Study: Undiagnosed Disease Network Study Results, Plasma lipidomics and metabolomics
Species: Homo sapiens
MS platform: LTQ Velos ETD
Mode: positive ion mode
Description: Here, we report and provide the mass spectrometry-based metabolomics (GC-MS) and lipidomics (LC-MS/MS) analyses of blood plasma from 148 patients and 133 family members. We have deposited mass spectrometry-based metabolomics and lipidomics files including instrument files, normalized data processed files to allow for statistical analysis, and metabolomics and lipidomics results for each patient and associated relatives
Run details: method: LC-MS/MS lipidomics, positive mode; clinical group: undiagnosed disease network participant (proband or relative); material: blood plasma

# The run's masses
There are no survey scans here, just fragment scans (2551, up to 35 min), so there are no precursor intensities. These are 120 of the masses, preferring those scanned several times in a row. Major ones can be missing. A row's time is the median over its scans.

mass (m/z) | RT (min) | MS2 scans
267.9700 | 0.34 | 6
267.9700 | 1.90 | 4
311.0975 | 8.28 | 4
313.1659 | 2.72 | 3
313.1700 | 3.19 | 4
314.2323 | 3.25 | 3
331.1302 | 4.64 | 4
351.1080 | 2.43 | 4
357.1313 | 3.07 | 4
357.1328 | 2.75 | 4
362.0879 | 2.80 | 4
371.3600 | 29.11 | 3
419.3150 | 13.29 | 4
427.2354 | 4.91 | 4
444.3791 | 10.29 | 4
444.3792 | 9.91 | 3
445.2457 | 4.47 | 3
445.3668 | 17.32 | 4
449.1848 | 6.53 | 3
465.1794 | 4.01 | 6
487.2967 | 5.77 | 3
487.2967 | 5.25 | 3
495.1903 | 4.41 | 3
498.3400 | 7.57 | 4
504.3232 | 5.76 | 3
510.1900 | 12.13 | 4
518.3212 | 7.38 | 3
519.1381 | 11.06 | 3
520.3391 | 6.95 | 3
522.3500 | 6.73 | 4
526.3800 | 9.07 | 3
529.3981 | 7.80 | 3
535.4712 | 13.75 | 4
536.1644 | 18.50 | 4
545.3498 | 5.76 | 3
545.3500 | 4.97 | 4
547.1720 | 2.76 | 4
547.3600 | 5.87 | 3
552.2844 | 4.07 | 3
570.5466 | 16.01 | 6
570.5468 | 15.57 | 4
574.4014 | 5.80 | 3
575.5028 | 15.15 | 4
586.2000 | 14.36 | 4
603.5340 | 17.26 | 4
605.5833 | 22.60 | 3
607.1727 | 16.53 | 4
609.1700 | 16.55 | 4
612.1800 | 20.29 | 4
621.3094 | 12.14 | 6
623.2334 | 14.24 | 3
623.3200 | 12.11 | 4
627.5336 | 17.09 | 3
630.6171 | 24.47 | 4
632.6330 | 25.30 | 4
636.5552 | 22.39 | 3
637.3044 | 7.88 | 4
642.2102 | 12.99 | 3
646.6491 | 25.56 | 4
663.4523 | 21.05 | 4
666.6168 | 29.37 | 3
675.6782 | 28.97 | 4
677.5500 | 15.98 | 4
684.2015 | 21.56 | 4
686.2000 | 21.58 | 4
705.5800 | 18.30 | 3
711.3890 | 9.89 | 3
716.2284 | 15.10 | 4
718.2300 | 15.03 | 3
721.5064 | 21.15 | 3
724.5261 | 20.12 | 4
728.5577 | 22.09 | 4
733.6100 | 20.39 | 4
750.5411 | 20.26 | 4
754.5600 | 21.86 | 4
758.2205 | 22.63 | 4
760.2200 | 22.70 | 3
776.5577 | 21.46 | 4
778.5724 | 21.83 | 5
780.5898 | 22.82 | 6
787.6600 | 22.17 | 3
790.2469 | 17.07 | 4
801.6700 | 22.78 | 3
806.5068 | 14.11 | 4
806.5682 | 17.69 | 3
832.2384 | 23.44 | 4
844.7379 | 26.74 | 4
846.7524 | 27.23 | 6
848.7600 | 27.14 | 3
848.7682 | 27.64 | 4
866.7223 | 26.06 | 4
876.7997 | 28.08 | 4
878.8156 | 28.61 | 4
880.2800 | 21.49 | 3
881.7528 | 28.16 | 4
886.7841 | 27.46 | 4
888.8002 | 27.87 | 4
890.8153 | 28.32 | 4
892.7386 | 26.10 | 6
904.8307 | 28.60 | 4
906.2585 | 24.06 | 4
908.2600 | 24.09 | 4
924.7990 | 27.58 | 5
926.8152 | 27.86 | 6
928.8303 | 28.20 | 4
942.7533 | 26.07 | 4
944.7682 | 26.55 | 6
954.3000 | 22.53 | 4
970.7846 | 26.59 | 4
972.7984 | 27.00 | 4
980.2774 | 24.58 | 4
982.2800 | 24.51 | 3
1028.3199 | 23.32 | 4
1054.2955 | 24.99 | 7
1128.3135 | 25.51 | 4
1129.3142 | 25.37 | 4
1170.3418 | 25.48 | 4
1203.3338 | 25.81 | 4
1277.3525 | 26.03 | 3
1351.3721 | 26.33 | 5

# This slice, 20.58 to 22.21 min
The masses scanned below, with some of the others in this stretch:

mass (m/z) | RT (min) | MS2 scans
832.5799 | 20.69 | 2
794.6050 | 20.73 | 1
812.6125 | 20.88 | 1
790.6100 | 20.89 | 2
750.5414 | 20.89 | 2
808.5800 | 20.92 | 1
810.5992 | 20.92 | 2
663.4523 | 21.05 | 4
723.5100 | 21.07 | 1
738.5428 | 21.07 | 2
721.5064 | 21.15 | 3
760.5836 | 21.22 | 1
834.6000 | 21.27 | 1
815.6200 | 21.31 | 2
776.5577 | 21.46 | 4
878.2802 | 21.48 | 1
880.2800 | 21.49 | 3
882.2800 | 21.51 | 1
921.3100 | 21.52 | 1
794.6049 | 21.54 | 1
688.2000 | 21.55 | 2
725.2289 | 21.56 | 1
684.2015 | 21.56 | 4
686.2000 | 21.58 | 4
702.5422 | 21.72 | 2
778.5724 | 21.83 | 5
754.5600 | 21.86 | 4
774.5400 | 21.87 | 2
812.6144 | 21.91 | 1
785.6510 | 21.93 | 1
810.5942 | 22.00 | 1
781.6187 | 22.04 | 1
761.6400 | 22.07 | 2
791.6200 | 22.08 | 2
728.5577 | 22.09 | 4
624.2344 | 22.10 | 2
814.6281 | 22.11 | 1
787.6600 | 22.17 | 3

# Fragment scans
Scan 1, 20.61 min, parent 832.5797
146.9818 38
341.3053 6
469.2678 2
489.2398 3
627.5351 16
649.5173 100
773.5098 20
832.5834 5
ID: Tentatively the lipid PC 38:4 (C46H84NO8P, [M+Na]+).
Assigned peaks: 146.9818: C2H5NaO4P+ | 341.3053: C21H41O3+ | 627.5351: C41H71O4+ | 773.5098: C43H75NaO8P+ (loss of C3H9N) | 832.5834: precursor

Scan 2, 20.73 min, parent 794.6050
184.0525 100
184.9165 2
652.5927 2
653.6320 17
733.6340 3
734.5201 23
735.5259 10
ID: Tentative composition C46H85NO7P+. This scan alone may not settle the call.

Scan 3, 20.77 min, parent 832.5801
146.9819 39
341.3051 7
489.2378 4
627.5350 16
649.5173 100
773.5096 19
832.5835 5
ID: Tentatively the lipid PC 38:4 (C46H84NO8P, [M+Na]+).
Assigned peaks: 146.9819: C2H5NaO4P+ | 341.3051: C21H41O3+ | 489.2378: C25H39NaO6P+ | 773.5096: C43H75NaO8P+ (loss of C3H9N) | 832.5835: precursor

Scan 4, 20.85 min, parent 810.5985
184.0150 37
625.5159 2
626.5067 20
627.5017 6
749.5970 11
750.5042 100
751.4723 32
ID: Tentative composition C46H85NO8P+. Some main peaks are unassigned, so the spectrum may be mixed.

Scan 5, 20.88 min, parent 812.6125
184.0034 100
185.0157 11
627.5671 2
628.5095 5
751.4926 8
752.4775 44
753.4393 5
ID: Probably PC 38:3, C46H86NO8P, as [M+H]+.

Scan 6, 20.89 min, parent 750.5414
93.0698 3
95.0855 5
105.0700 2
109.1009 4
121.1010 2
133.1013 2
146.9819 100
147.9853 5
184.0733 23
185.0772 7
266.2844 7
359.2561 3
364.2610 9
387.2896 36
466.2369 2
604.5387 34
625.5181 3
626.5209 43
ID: Composition C43H77NO7P+; not identified further.

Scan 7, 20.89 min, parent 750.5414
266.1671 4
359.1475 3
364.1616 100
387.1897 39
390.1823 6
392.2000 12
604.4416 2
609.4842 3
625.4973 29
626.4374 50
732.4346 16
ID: Composition C43H77NO7P+; not identified further. This scan alone may not settle the call.

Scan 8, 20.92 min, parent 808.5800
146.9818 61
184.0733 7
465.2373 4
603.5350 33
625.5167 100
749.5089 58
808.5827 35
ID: Tentative composition C44H84NNaO8P+. Class: Glycerophospholipids.
Assigned peaks: 146.9818: C2H5NaO4P+ | 603.5350: C39H71O4+ | 749.5089: C41H75NaO8P+ (loss of C3H9N) | 808.5827: precursor

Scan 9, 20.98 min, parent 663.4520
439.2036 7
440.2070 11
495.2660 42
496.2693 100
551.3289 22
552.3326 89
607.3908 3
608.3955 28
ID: [M+H]+ of C42H63O4P, probably Tris(2,4-di-tert-butylphenyl)phosphate, CC(C)(C)c1ccc(OP(=O)(Oc2ccc(C(C)(C)C)cc2C(C)(C)C)Oc2ccc(C(C)(C)C)cc2C(C)(C)C)c(C(C)(C)C)c1.

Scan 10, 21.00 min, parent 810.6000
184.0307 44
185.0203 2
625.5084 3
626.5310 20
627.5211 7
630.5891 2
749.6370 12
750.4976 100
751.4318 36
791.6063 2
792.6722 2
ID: Tentative composition C46H85NO8P+. This scan alone may not settle the call. Some main peaks are unassigned, so the spectrum may be mixed.

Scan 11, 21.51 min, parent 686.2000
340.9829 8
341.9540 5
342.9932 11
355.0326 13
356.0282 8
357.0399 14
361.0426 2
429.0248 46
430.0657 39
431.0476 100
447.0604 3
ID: Likely siloxane background ion. This scan alone may not settle the call.

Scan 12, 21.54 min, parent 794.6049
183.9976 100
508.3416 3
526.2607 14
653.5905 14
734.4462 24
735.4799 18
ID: Tentative composition C46H85NO7P+. This scan alone may not settle the call. Some main peaks are unassigned, so the spectrum may be mixed.

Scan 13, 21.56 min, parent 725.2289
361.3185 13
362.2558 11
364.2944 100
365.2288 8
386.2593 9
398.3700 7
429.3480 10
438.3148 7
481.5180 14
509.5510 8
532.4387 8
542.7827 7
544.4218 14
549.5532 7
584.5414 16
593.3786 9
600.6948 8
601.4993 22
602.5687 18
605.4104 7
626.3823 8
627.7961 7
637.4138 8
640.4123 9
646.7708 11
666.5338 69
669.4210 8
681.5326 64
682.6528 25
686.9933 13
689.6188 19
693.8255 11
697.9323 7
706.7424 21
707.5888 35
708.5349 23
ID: Tentative composition C33H41O18+. This scan alone may not settle the call. Some main peaks are unassigned, so the spectrum may be mixed.

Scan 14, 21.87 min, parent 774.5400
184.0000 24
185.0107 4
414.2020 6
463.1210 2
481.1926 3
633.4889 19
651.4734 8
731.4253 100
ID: Tentative composition C45H77NO7P+. This scan alone may not settle the call. Some main peaks are unassigned, so the spectrum may be mixed.

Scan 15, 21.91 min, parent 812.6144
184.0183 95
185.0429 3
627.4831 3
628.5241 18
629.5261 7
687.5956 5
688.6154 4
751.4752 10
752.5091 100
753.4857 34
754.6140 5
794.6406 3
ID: Tentative composition C46H87NO8P+. This scan alone may not settle the call. Some main peaks are unassigned, so the spectrum may be mixed.

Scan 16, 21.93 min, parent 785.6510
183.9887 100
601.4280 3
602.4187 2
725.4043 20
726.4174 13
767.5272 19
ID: Probably SM 40:2;O2, C45H89N2O6P, as [M+H]+.

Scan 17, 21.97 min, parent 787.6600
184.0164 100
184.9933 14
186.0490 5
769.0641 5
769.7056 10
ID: Tentatively the lipid SM 40:2;O2 (C45H89N2O6P, [M+H]+). The selected precursor is its M+2 isotope peak.

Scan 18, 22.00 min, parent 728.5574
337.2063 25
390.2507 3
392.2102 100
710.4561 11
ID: Composition C41H79NO7P+; not identified further. This scan alone may not settle the call.
Assigned peaks: 392.2102: C22H33O4P+•

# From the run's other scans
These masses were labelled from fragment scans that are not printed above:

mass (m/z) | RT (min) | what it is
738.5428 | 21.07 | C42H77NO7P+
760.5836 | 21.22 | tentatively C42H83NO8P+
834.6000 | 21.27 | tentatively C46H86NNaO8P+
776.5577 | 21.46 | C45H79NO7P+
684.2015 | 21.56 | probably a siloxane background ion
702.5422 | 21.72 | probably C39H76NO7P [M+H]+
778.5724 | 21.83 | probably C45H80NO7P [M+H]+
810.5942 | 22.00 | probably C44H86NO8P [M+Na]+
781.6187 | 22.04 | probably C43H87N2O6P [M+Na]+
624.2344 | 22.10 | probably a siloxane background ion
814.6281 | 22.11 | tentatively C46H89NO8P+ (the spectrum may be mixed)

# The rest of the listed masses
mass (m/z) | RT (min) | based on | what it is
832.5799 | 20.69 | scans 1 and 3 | tentatively PC 38:4, C46H84NO8P [M+Na]+
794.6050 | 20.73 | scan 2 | tentatively C46H85NO7P+
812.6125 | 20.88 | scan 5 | likely PC 38:3, C46H86NO8P [M+H]+
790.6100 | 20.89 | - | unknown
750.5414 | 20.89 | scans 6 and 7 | probably C43H77NO7P+
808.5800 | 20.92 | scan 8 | tentatively C44H84NNaO8P+
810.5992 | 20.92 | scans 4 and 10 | tentatively C46H85NO8P+ (the spectrum may be mixed)
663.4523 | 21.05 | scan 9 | likely Tris(2,4-di-tert-butylphenyl)phosphate, C42H63O4P [M+H]+, usually a lab contaminant
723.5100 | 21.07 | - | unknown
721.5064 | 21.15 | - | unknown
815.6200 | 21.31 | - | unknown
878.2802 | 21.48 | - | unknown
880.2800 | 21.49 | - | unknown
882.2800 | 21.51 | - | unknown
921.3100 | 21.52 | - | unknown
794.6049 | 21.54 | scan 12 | tentatively C46H85NO7P+ (the spectrum may be mixed)
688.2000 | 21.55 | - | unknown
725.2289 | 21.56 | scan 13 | tentatively C33H41O18+ (the spectrum may be mixed)
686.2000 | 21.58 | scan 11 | probably a siloxane background ion
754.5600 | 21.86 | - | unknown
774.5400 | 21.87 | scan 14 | tentatively C45H77NO7P+ (the spectrum may be mixed)
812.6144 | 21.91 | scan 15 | tentatively C46H87NO8P+ (the spectrum may be mixed)
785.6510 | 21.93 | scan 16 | likely SM 40:2;O2, C45H89N2O6P [M+H]+
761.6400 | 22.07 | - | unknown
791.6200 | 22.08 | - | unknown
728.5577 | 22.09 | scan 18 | probably C41H79NO7P+
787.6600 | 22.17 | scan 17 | perhaps an isotope peak of C45H90N2O6P+